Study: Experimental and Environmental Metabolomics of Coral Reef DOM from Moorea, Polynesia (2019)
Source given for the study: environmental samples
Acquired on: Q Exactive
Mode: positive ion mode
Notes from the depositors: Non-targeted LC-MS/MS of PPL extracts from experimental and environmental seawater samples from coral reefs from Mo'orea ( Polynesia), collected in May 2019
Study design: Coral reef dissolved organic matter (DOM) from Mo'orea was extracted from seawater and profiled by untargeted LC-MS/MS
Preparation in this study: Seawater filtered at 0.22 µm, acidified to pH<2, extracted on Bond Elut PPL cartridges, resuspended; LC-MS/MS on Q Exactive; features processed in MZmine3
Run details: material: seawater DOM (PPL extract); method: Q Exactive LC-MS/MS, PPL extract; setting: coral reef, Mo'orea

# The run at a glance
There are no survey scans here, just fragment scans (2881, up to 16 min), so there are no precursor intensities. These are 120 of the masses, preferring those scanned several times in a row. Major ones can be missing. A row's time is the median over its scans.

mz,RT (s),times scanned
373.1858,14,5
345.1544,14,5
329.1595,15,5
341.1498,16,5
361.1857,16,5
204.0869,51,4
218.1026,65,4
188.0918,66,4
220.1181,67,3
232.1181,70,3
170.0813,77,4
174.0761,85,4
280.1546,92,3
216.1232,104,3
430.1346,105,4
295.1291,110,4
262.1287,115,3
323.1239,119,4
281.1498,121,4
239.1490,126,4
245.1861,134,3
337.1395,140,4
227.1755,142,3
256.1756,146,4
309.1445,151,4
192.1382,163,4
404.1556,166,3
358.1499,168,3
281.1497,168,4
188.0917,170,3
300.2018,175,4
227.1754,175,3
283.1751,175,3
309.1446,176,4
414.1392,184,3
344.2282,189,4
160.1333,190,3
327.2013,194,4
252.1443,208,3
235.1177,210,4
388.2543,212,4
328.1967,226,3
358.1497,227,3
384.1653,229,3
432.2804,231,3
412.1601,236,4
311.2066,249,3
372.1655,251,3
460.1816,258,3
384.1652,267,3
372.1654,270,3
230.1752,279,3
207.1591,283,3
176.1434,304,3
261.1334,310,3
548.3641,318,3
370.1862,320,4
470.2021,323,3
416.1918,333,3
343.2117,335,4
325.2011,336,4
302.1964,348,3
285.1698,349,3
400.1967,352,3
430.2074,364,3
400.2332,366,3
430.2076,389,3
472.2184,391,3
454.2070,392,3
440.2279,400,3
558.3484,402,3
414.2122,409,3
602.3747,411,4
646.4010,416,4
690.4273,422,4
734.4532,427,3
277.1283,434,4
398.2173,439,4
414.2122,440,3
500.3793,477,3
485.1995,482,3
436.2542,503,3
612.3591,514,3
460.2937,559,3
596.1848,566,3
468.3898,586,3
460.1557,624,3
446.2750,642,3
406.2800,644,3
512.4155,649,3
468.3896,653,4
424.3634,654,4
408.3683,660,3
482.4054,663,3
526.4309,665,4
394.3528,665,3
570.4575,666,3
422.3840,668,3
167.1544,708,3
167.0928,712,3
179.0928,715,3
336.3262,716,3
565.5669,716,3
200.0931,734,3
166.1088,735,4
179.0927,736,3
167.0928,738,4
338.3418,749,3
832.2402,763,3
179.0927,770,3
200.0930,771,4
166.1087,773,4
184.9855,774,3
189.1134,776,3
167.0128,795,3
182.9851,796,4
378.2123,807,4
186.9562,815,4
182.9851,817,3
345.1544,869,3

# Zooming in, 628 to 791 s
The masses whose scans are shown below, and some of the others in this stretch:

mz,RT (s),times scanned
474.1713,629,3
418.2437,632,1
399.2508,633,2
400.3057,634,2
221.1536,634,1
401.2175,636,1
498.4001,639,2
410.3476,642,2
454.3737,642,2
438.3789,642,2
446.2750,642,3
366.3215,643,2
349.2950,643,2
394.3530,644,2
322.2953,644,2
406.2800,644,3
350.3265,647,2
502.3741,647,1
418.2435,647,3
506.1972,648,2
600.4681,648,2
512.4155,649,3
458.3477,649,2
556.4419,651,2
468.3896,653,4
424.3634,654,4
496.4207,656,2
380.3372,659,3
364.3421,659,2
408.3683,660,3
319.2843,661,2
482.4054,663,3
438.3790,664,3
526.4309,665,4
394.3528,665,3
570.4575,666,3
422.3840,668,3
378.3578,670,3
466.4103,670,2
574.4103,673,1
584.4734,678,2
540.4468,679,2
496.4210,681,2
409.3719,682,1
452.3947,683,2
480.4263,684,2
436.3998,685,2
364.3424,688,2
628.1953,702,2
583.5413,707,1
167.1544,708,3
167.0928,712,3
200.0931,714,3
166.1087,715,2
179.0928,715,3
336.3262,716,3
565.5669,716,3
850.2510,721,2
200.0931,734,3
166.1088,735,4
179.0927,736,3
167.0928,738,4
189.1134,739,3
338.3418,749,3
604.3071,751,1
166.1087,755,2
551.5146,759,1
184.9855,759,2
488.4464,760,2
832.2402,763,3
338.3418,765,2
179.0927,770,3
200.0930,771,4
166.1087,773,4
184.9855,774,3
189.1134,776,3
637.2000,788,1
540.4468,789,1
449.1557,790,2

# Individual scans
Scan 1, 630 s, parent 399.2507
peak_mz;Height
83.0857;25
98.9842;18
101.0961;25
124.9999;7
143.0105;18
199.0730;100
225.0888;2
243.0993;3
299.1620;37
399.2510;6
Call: [M+H]+ of Tri(butoxyethyl)phosphate (C18H39O7P); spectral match. CCCCOCCOP(=O)(OCCOCCCC)OCCOCCCC.
Peaks:
- 83.0857 C6H11+
- 98.9842 H4O4P+
- 101.0961 C6H13O+
- 124.9999 C2H6O4P+
- 143.0105 C2H8O5P+
- 199.0730 C6H16O5P+
- 225.0888 C8H18O5P+
- 243.0993 C8H20O6P+
- 299.1620 C12H28O6P+
- 399.2510 C18H40O7P+ precursor

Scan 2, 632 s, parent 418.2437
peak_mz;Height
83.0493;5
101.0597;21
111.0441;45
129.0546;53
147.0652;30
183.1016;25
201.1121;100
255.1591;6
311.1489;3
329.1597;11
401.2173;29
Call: Tentative: (AA-BD)2 cylic (C20H32O8, [M+NH4]+), O=C1CCCCC(=O)OCCCCOC(=O)CCCCC(=O)OCCCCO1, or a close isomer.
Peaks:
- 83.0493 C5H7O+
- 101.0597 C5H9O2+
- 111.0441 C6H7O2+
- 129.0546 C6H9O3+
- 147.0652 C6H11O4+
- 183.1016 C10H15O3+
- 201.1121 C10H17O4+
- 255.1591 C14H23O4+
- 401.2173 C20H33O8+ (loss of NH3)

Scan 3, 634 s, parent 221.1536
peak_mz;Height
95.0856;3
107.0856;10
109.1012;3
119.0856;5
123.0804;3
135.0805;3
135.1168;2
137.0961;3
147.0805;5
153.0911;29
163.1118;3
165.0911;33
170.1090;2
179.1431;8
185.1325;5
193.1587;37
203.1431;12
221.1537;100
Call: Ion formula C14H21O2+; adduct and structure open. (p = 1.00).
Peaks:
- 95.0856 C7H11+
- 107.0856 C8H11+
- 109.1012 C8H13+
- 119.0856 C9H11+
- 123.0804 C8H11O+ (loss of C6H10O)
- 135.0805 C9H11O+ (loss of C5H10O)
- 135.1168 C10H15+ (loss of C4H6O2)
- 137.0961 C9H13O+ (loss of C5H8O)
- 147.0805 C10H11O+ (loss of C4H10O)
- 153.0911 C9H13O2+ (loss of C5H8)
- 163.1118 C11H15O+ (loss of C3H6O)
- 165.0911 C10H13O2+ (loss of C4H8)
- 179.1431 C12H19O+ (loss of C2H2O)
- 185.1325 C14H17+ (loss of 2 H2O)
- 193.1587 C13H21O+ (loss of CO)
- 203.1431 C14H19O+ (loss of H2O)
- 221.1537 C14H21O2+ precursor

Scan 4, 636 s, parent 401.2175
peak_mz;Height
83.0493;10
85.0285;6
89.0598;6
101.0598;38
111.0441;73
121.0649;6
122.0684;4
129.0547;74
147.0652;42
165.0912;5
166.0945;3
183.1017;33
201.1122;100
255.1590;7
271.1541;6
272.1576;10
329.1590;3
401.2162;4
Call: Ion formula C20H33O8+; adduct and structure open. (p = 1.00).
Peaks:
- 83.0493 C5H7O+
- 85.0285 C4H5O2+
- 89.0598 C4H9O2+
- 101.0598 C5H9O2+
- 111.0441 C6H7O2+
- 121.0649 C8H9O+
- 129.0547 C6H9O3+
- 147.0652 C6H11O4+
- 165.0912 C10H13O2+
- 183.1017 C10H15O3+
- 201.1122 C10H17O4+
- 255.1590 C14H23O4+
- 271.1541 C14H23O5+
- 401.2162 C20H33O8+ precursor

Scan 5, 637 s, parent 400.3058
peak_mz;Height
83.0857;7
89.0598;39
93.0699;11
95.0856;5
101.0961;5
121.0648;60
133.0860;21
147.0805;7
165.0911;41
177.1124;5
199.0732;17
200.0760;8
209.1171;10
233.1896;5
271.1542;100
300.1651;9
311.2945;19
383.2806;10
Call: Ion formula C22H42NO5+; adduct and structure open. (p = 1.00).
Peaks:
- 83.0857 C6H11+
- 93.0699 C7H9+
- 95.0856 C7H11+
- 101.0961 C6H13O+
- 121.0648 C8H9O+
- 147.0805 C10H11O+
- 165.0911 C10H13O2+
- 209.1171 C12H17O3+
- 271.1542 C14H23O5+
- 311.2945 C20H39O2+ (loss of C2H3NO3)
- 383.2806 C22H39O5+ (loss of NH3)

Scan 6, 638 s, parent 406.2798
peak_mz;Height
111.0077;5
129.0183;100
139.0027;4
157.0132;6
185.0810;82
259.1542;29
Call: Ion C20H40NO7+, likely [M+NH4]+ of C20H36O7; structure open. (p = 0.99). Class: Carboxylic acids and derivatives.
Peaks:
- 111.0077 C5H3O3+
- 129.0183 C5H5O4+
- 157.0132 C6H5O5+
- 185.0810 C9H13O4+
- 259.1542 C13H23O5+
Ranked candidates for C20H36O7 [M+NH4]+:
- CCCCCCOC(=O)C(O)(CC(=O)OCCCC)CC(=O)OCCCC: 0.28
- CCCCCCOC(=O)CC(O)(CC(=O)OCCCC)C(=O)OCCCC (in silico): 0.15
- tributyl 2-ethoxypropane-1,2,3-tricarboxylate, CCCCOC(=O)CC(CC(=O)OCCCC)(OCC)C(=O)OCCCC: 0.04
- not listed: 0.53

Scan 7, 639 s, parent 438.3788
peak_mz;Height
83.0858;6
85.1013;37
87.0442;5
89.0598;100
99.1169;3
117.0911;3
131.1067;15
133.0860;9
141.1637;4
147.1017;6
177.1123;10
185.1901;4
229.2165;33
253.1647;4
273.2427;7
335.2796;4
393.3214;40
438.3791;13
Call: Ion C23H52NO6+, likely [M+NH4]+ of C23H48O6; structure open. (p = 0.99).
Peaks:
- 83.0858 C6H11+
- 85.1013 C6H13+
- 87.0442 C4H7O2+
- 131.1067 C7H15O2+
- 141.1637 C10H21+
- 147.1017 C7H15O3+
- 229.2165 C14H29O2+
- 335.2796 C18H39O5+
- 393.3214 C21H45O6+ (loss of C2H7N)
- 438.3791 C23H52NO6+ precursor

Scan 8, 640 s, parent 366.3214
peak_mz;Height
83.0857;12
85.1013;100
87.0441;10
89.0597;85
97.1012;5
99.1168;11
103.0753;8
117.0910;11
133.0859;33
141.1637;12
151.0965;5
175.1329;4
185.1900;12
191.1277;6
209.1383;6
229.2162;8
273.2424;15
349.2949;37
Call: Ion C19H44NO5+, likely [M+NH4]+ of C19H40O5; structure open. (p = 0.99). Class: Organooxygen compounds.
Peaks:
- 83.0857 C6H11+
- 85.1013 C6H13+
- 87.0441 C4H7O2+
- 97.1012 C7H13+
- 99.1168 C7H15+
- 103.0753 C5H11O2+
- 117.0910 C6H13O2+
- 141.1637 C10H21+
- 151.0965 C6H15O4+
- 185.1900 C12H25O+
- 191.1277 C9H19O4+
- 209.1383 C9H21O5+
- 273.2424 C16H33O3+
- 349.2949 C19H41O5+ (loss of NH3)

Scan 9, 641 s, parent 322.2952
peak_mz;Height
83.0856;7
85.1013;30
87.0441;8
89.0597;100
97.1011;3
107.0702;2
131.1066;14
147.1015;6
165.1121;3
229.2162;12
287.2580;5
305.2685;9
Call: Ion C17H40NO4+, likely [M+NH4]+ of C17H36O4; structure open. (p = 0.99). Class: Organooxygen compounds.
Peaks:
- 83.0856 C6H11+
- 85.1013 C6H13+
- 87.0441 C4H7O2+
- 131.1066 C7H15O2+
- 147.1015 C7H15O3+
- 229.2162 C14H29O2+
- 287.2580 C17H35O3+ (loss of H2O + NH3)
- 305.2685 C17H37O4+ (loss of NH3)
Ranked candidates for C17H36O4 [M+NH4]+:
- CCCCCCCCCCOCCOCCOCC(C)O (in silico): 0.16
- not listed: 0.84

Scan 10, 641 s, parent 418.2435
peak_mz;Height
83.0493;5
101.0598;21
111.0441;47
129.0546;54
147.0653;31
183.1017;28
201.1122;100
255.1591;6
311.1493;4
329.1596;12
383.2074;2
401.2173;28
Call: Tentative: (AA-BD)2 cylic (C20H32O8, [M+NH4]+), O=C1CCCCC(=O)OCCCCOC(=O)CCCCC(=O)OCCCCO1, or a close isomer.
Peaks:
- 83.0493 C5H7O+
- 101.0598 C5H9O2+
- 111.0441 C6H7O2+
- 129.0546 C6H9O3+
- 147.0653 C6H11O4+
- 183.1017 C10H15O3+
- 201.1122 C10H17O4+
- 255.1591 C14H23O4+
- 401.2173 C20H33O8+ (loss of NH3)

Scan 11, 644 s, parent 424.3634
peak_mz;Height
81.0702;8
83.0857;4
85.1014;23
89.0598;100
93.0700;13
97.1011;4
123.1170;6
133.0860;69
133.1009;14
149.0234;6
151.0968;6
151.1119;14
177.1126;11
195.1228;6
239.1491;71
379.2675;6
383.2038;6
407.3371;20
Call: [M+NH4]+ of C22H46O6; probably Laureth-5, CCCCCCCCCCCCOCCOCCOCCOCCOCCO or a near isomer. (p = 0.78). Class: Organooxygen compounds.
Peaks:
- 81.0702 C6H9+
- 83.0857 C6H11+
- 85.1014 C6H13+
- 93.0700 C7H9+
- 97.1011 C7H13+
- 123.1170 C9H15+
- 133.1009 C10H13+
- 151.0968 C6H15O4+
- 151.1119 C10H15O+
- 195.1228 C8H19O5+
- 239.1491 C10H23O6+
- 407.3371 C22H47O6+ (loss of NH3)

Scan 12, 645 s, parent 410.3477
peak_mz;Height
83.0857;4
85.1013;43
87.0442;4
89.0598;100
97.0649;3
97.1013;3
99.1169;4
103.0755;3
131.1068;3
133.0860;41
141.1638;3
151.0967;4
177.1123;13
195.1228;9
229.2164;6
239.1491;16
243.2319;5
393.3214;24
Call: Tentatively 2-[2-[2-[2-(2-undecoxyethoxy)ethoxy]ethoxy]ethoxy]ethanol, CCCCCCCCCCCOCCOCCOCCOCCOCCO or a related isomer (C21H44O6, [M+NH4]+). (p = 0.65).
Peaks:
- 85.1013 C6H13+
- 99.1169 C7H15+
- 195.1228 C8H19O5+
- 239.1491 C10H23O6+
- 393.3214 C21H45O6+ (loss of NH3)

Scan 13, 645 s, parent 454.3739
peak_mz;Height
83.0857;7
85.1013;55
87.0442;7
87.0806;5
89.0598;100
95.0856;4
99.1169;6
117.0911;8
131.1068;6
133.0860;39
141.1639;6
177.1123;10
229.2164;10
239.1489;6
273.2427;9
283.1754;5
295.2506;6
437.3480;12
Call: Tentatively CCCCCCCCCCCOCCOCCOCCOCCOCCOCCO or a related isomer (C23H48O7, [M+NH4]+). (p = 0.51). Class: Organooxygen compounds.
Peaks:
- 83.0857 C6H11+
- 85.1013 C6H13+
- 87.0442 C4H7O2+
- 87.0806 C5H11O+
- 89.0598 C4H9O2+
- 95.0856 C7H11+
- 99.1169 C7H15+
- 117.0911 C6H13O2+
- 131.1068 C7H15O2+
- 133.0860 C6H13O3+
- 141.1639 C10H21+
- 177.1123 C8H17O4+
- 229.2164 C14H29O2+
- 239.1489 C10H23O6+
- 283.1754 C12H27O7+
- 437.3480 C23H49O7+ (loss of NH3)

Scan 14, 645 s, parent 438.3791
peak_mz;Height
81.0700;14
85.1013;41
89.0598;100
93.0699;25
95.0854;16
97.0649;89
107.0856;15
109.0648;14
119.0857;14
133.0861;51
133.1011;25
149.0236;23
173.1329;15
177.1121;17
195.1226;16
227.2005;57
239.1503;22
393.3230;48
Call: Best ion formula, uncertain: C23H52NO6+. (p = 0.54).
Peaks:
- 81.0700 C6H9+
- 85.1013 C6H13+
- 93.0699 C7H9+
- 95.0854 C7H11+
- 97.0649 C6H9O+
- 107.0856 C8H11+
- 109.0648 C7H9O+
- 119.0857 C9H11+
- 133.1011 C10H13+
- 173.1329 C13H17+
- 195.1226 C8H19O5+
- 227.2005 C14H27O2+

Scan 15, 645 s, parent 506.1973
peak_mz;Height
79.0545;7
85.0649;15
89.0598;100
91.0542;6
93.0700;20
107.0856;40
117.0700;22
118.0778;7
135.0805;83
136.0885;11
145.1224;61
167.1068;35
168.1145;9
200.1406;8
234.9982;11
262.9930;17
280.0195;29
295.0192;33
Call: Low-mass fragments fit 167.1068 C10H15O2+, 145.1224 C8H17O2+, 135.0805 C9H11O+, 117.0700 C9H9+, 107.0856 C8H11+, 93.0700 C7H9+, 91.0542 C7H7+, 89.0598 C4H9O2+, 85.0649 C5H9O+, 79.0545 C6H7+.

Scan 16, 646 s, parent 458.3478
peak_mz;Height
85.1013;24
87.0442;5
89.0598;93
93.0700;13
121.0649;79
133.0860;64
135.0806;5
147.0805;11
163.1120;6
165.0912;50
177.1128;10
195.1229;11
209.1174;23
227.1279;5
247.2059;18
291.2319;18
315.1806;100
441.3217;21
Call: Ion C25H48NO6+, likely [M+NH4]+ of C25H44O6; structure open. (p = 0.99).
Peaks:
- 85.1013 C6H13+
- 87.0442 C4H7O2+
- 93.0700 C7H9+
- 121.0649 C8H9O+
- 135.0806 C9H11O+
- 147.0805 C10H11O+
- 163.1120 C11H15O+
- 165.0912 C10H13O2+
- 195.1229 C8H19O5+
- 209.1174 C12H17O3+
- 227.1279 C12H19O4+
- 247.2059 C17H27O+
- 315.1806 C16H27O6+
- 441.3217 C25H45O6+ (loss of NH3)
Ranked candidates for C25H44O6 [M+NH4]+:
- CCCCCCC(C)(C)c1ccc(OCCOCCOCCOCCOCCO)cc1: 0.28
- CCCCCCCCCc1ccc(OCCOCCOCCOCCOCCO)cc1: 0.14
- not listed: 0.58

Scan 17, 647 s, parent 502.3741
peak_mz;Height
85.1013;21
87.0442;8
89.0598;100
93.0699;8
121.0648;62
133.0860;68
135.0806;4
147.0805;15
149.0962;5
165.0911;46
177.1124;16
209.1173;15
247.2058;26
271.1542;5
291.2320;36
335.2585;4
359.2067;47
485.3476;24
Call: Ion C27H52NO7+, likely [M+NH4]+ of C27H48O7; structure open. (p = 1.00). Class: Benzene and substituted derivatives.
Peaks:
- 85.1013 C6H13+
- 87.0442 C4H7O2+
- 93.0699 C7H9+
- 121.0648 C8H9O+
- 147.0805 C10H11O+
- 149.0962 C10H13O+
- 165.0911 C10H13O2+
- 209.1173 C12H17O3+
- 247.2058 C17H27O+
- 271.1542 C14H23O5+
- 359.2067 C18H31O7+
- 485.3476 C27H49O7+ (loss of NH3)
Ranked candidates for C27H48O7 [M+NH4]+:
- CCCCCCC(C)(C)c1ccc(OCCOCCOCCOCCOCCOCCO)cc1: 0.21
- CCCCCCCCCc1ccc(OCCOCCOCCOCCOCCOCCO)cc1: 0.14
- not listed: 0.65

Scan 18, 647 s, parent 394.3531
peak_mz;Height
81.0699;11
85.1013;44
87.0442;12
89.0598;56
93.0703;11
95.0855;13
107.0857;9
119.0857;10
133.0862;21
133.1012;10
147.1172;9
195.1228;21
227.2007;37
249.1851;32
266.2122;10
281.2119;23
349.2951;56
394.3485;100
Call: Neutral losses: C2H7N to 349.2951. Low-mass fragments fit 147.1172 C11H15+, 133.1012 C10H13+, 133.0862 C6H13O3+, 119.0857 C9H11+, 107.0857 C8H11+, 95.0855 C7H11+, 93.0703 C7H9+, 89.0598 C4H9O2+, 87.0442 C4H7O2+, 85.1013 C6H13+, 81.0699 C6H9+.

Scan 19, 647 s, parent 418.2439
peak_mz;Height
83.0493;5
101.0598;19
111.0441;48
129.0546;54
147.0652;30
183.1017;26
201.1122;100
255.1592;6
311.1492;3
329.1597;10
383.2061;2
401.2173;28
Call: Level 3: C20H32O8 | [M+NH4]+ | (AA-BD)2 cylic or isomer | O=C1CCCCC(=O)OCCCCOC(=O)CCCCC(=O)OCCCCO1.
Peaks:
- 83.0493 C5H7O+
- 101.0598 C5H9O2+
- 111.0441 C6H7O2+
- 129.0546 C6H9O3+
- 147.0652 C6H11O4+
- 183.1017 C10H15O3+
- 201.1122 C10H17O4+
- 255.1592 C14H23O4+
- 401.2173 C20H33O8+ (loss of NH3)

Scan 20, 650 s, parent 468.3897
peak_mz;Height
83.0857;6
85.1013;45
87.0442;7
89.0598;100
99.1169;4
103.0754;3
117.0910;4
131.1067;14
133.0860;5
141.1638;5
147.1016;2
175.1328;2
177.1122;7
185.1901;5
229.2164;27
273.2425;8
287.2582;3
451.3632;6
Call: Ion C24H54NO7+, likely [M+NH4]+ of C24H50O7; structure open. (p = 0.99).
Peaks:
- 83.0857 C6H11+
- 85.1013 C6H13+
- 87.0442 C4H7O2+
- 99.1169 C7H15+
- 117.0910 C6H13O2+
- 131.1067 C7H15O2+
- 141.1638 C10H21+
- 185.1901 C12H25O+
- 229.2164 C14H29O2+
- 451.3632 C24H51O7+ (loss of NH3)

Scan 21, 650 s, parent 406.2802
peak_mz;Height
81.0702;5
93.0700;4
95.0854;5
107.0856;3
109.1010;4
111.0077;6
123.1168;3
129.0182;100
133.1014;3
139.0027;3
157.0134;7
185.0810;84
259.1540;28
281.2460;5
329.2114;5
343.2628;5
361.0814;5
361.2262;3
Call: Ion C20H40NO7+, likely [M+NH4]+ of C20H36O7; structure open. (p = 0.96).
Peaks:
- 81.0702 C6H9+
- 95.0854 C7H11+
- 109.1010 C8H13+
- 111.0077 C5H3O3+
- 129.0182 C5H5O4+
- 157.0134 C6H5O5+
- 185.0810 C9H13O4+
- 259.1540 C13H23O5+
Ranked candidates for C20H36O7 [M+NH4]+:
- CCCCCCOC(=O)C(O)(CC(=O)OCCCC)CC(=O)OCCCC: 0.28
- CCCCCCOC(=O)CC(O)(CC(=O)OCCCC)C(=O)OCCCC (in silico): 0.15
- tributyl 2-ethoxypropane-1,2,3-tricarboxylate, CCCCOC(=O)CC(CC(=O)OCCCC)(OCC)C(=O)OCCCC: 0.04
- not listed: 0.53

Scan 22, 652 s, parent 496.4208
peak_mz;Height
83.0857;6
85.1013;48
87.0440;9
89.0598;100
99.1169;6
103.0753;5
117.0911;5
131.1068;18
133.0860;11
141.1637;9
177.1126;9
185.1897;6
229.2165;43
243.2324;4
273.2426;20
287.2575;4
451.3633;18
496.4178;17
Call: Ion C26H58NO7+, likely [M+NH4]+ of C26H54O7; structure open. (p = 0.96).
Peaks:
- 83.0857 C6H11+
- 85.1013 C6H13+
- 87.0440 C4H7O2+
- 99.1169 C7H15+
- 103.0753 C5H11O2+
- 117.0911 C6H13O2+
- 131.1068 C7H15O2+
- 141.1637 C10H21+
- 185.1897 C12H25O+
- 229.2165 C14H29O2+
- 243.2324 C15H31O2+
- 451.3633 C24H51O7+ (loss of C2H7N)
- 496.4178 C26H58NO7+ precursor

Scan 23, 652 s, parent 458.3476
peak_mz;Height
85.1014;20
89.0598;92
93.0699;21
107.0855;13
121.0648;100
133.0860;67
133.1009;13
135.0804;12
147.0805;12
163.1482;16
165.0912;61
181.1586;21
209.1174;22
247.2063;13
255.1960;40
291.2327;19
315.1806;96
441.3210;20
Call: Ion formula C25H48NO6+; adduct and structure open. (p = 1.00).
Peaks:
- 85.1014 C6H13+
- 93.0699 C7H9+
- 107.0855 C8H11+
- 121.0648 C8H9O+
- 133.1009 C10H13+
- 135.0804 C9H11O+
- 147.0805 C10H11O+
- 163.1482 C12H19+
- 165.0912 C10H13O2+
- 181.1586 C12H21O+
- 209.1174 C12H17O3+
- 247.2063 C17H27O+
- 255.1960 C15H27O3+
- 315.1806 C16H27O6+
- 441.3210 C25H45O6+ (loss of NH3)

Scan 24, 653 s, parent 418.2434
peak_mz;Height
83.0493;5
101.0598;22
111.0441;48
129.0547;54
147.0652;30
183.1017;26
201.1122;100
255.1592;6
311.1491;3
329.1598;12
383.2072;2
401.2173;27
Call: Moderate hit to (AA-BD)2 cylic, O=C1CCCCC(=O)OCCCCOC(=O)CCCCC(=O)OCCCCO1; C20H32O8 as [M+NH4]+. The formula is firmer than the structure.
Peaks:
- 83.0493 C5H7O+
- 101.0598 C5H9O2+
- 111.0441 C6H7O2+
- 129.0547 C6H9O3+
- 147.0652 C6H11O4+
- 183.1017 C10H15O3+
- 201.1122 C10H17O4+
- 255.1592 C14H23O4+
- 401.2173 C20H33O8+ (loss of NH3)

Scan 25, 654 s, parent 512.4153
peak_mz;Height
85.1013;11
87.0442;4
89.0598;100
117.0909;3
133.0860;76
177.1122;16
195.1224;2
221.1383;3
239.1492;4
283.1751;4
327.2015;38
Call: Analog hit: Polidocanol | CCCCCCCCCCCCOCCOCCOCCOCCOCCOCCOCCOCCOCCO | [M+NH4]+ | delta -88.0524 | -C4H8O2. (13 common, 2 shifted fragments) Ion C26H58NO8+, neutral C26H54O8. Treat the relationship as a lead only.
Peaks:
- 85.1013 C6H13+
- 87.0442 C4H7O2+
- 89.0598 C4H9O2+
- 117.0909 C6H13O2+
- 133.0860 C6H13O3+
- 177.1122 C8H17O4+
- 195.1224 C8H19O5+
- 221.1383 C10H21O5+
- 239.1492 C10H23O6+
- 283.1751 C12H27O7+
- 327.2015 C14H31O8+

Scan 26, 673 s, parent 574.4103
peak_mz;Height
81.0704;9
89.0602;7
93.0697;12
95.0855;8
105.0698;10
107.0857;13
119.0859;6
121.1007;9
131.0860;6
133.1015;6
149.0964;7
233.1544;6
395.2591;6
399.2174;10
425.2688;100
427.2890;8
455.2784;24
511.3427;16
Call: Best ion formula, uncertain: C34H56NO6+. Much of the strong signal is not assigned to this ion.

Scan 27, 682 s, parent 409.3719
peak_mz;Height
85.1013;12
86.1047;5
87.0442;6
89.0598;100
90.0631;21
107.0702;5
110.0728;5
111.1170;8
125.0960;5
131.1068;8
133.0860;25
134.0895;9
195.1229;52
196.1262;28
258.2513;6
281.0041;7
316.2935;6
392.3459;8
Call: Tentatively 2-[2-[2-(2-tetradecoxyethoxy)ethoxy]ethoxy]ethanol, CCCCCCCCCCCCCCOCCOCCOCCOCCO or a related isomer (C22H46O5, [M+NH4]+). The selected precursor is its M+1 isotope peak. (p = 0.59)

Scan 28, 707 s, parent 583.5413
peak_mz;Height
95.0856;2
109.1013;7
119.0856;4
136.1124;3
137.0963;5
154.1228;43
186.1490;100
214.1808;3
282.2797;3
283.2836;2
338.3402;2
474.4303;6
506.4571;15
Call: Candidate ion formulas, none certain: C35H71N2O4+ 0.75. If C35H71N2O4+: fragment formulas: 506.4571 C32H60NO3+, 186.1490 C10H20NO2+, 154.1228 C9H16NO+, 137.0963 C9H13O+, 109.1013 C8H13+.

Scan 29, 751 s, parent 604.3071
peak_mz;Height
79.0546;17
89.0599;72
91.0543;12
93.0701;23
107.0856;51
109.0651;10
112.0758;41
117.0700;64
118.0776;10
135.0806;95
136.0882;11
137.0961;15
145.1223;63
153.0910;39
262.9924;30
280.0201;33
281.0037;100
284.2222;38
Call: Low-mass fragments fit 153.0910 C9H13O2+, 145.1223 C8H17O2+, 137.0961 C9H13O+, 135.0806 C9H11O+, 117.0700 C9H9+, 112.0758 C6H10NO+, 109.0651 C7H9O+, 107.0856 C8H11+, 93.0701 C7H9+, 91.0543 C7H7+, 89.0599 C4H9O2+, 79.0546 C6H7+.

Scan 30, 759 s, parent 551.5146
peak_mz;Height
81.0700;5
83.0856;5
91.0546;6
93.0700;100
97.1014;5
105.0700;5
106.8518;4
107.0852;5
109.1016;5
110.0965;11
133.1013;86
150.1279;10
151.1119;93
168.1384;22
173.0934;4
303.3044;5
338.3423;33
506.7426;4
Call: Candidate ion formulas, none certain: C34H67N2O3+ 0.72. The first would be C34H66N2O3 as [M+H]+. If C34H67N2O3+: fragments: 338.3423 C22H44NO+, 303.3044 C22H39+, 168.1384 C10H18NO+, 151.1119 C10H15O+, 150.1279 C10H16N+, 133.1013 C10H13+, 110.0965 C7H12N+, 109.1016 C8H13+, 107.0852 C8H11+, 105.0700 C8H9+, 97.1014 C7H13+, 93.0700 C7H9+, 91.0546 C7H7+, 83.0856 C6H11+, 81.0700 C6H9+.

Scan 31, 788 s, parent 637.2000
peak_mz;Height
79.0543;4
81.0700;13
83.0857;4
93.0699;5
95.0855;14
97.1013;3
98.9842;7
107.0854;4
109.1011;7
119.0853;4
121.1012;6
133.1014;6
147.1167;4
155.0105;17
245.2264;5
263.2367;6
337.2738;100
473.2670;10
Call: Low-mass fragments fit 133.1014 C10H13+, 121.1012 C9H13+, 109.1011 C8H13+, 95.0855 C7H11+, 93.0699 C7H9+, 81.0700 C6H9+.

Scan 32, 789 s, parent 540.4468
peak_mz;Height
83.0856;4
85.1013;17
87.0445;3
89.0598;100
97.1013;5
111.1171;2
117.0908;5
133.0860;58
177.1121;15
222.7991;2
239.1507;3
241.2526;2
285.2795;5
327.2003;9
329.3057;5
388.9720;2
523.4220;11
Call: Tentatively CCCCCCCCCCCCCCOCCOCCOCCOCCOCCOCCOCCO or a related isomer (C28H58O8, [M+NH4]+). (p = 0.52).
Peaks:
- 85.1013 C6H13+
- 97.1013 C7H13+
- 117.0908 C6H13O2+
- 285.2795 C18H37O2+
- 523.4220 C28H59O8+ (loss of NH3)
Ranked candidates for C28H58O8 [M+NH4]+:
- CCCCCCCCCCCCCCOCCOCCOCCOCCOCCOCCOCCO: 0.32
- not listed: 0.68

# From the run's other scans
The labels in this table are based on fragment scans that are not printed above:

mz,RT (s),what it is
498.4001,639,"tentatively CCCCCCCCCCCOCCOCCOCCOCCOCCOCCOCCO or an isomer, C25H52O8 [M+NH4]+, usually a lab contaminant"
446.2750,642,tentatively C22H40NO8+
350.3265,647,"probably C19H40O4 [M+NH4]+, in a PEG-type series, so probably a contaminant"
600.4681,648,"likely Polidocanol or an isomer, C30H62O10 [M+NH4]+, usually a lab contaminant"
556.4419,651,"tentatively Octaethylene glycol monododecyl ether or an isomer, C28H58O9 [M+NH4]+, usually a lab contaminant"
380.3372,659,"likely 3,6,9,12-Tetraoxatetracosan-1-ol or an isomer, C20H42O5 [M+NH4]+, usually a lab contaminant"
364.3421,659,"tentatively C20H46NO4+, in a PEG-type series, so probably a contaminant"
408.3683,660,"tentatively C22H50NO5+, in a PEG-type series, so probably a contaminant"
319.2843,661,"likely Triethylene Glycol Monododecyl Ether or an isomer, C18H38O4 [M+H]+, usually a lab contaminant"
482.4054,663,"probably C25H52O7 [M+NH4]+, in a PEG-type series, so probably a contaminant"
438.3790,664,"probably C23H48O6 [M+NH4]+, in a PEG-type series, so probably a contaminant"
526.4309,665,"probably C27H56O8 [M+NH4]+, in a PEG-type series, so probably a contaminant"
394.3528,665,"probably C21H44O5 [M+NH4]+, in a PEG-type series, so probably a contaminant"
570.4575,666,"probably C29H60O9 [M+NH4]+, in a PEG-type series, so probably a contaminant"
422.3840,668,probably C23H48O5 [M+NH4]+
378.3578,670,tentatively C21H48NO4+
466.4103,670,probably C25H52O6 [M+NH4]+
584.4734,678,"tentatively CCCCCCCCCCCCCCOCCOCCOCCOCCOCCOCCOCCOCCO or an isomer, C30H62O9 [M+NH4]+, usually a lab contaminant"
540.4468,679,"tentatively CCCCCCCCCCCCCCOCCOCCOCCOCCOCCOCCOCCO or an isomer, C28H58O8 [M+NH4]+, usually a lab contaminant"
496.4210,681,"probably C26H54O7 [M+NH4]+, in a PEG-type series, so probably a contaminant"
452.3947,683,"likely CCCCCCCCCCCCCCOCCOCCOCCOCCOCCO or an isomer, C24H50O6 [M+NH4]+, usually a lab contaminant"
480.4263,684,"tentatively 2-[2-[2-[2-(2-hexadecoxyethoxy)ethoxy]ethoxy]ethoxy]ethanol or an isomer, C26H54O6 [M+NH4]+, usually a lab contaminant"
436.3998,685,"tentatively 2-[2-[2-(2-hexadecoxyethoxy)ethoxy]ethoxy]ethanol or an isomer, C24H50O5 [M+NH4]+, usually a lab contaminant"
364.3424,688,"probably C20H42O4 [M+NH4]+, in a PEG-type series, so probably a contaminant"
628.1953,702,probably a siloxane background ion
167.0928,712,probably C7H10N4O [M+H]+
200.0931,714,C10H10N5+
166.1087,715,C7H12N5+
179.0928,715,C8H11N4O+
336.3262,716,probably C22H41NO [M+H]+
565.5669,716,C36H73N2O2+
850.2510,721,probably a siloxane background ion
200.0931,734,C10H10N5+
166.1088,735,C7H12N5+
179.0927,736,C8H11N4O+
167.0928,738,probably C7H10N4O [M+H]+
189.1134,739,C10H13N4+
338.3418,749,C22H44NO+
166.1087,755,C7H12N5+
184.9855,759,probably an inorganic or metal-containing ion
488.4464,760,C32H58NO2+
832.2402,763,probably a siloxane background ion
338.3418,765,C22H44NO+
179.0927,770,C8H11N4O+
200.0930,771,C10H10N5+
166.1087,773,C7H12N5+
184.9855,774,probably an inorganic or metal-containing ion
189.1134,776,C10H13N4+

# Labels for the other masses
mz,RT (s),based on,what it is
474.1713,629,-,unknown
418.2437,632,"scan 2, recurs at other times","tentatively (AA-BD)2 cylic or an isomer, C20H32O8 [M+NH4]+, usually a lab contaminant (perhaps background, or a peak's tail)"
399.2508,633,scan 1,"putatively Tri(butoxyethyl)phosphate, C18H39O7P [M+H]+, usually a lab contaminant"
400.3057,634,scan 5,"C22H42NO5+, in a PEG-type series, so probably a contaminant"
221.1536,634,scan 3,C14H21O2+
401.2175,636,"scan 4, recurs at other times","C20H33O8+ (perhaps background, or a peak's tail)"
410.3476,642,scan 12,"tentatively 2-[2-[2-[2-(2-undecoxyethoxy)ethoxy]ethoxy]ethoxy]ethanol or an isomer, C21H44O6 [M+NH4]+, usually a lab contaminant"
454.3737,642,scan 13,"tentatively CCCCCCCCCCCOCCOCCOCCOCCOCCOCCO or an isomer, C23H48O7 [M+NH4]+, usually a lab contaminant"
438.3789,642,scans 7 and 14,"probably C23H48O6 [M+NH4]+, in a PEG-type series, so probably a contaminant"
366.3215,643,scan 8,"probably C19H40O5 [M+NH4]+, in a PEG-type series, so probably a contaminant"
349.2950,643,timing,"probably [M+H]+ of the molecule that gives 366.3215 (C19H40O5), in a PEG-type series, so probably a contaminant"
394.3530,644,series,"probably an ethoxylated polymer, in a series with steps of C2H4O"
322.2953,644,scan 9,"probably C17H36O4 [M+NH4]+, in a PEG-type series, so probably a contaminant"
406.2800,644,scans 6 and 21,probably C20H36O7 [M+NH4]+
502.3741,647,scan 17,probably C27H48O7 [M+NH4]+
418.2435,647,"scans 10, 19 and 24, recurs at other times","tentatively (AA-BD)2 cylic or an isomer, C20H32O8 [M+NH4]+, usually a lab contaminant (perhaps background, or a peak's tail)"
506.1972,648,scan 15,unknown
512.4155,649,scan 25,"probably C26H54O8 [M+NH4]+, in a PEG-type series, so probably a contaminant"
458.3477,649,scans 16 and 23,probably C25H44O6 [M+NH4]+
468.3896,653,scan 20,"probably C24H50O7 [M+NH4]+, in a PEG-type series, so probably a contaminant"
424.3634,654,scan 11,"likely Laureth-5 or an isomer, C22H46O6 [M+NH4]+, usually a lab contaminant"
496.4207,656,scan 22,"probably C26H54O7 [M+NH4]+, in a PEG-type series, so probably a contaminant"
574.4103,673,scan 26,tentatively C34H56NO6+ (the spectrum may be mixed)
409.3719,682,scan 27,perhaps an isotope peak of C22H50NO5+
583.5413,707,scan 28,unknown
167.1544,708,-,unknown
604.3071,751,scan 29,unknown
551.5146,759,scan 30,unknown
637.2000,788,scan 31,unknown
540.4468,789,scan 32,"tentatively CCCCCCCCCCCCCCOCCOCCOCCOCCOCCOCCOCCO or an isomer, C28H58O8 [M+NH4]+, usually a lab contaminant"
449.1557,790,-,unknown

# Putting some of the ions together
- At 643 s, 2 masses probably come from one molecule, C19H40O5, in a PEG-type series, so probably a contaminant: 366.3215 [M+NH4]+ and 349.2950 [M+H]+.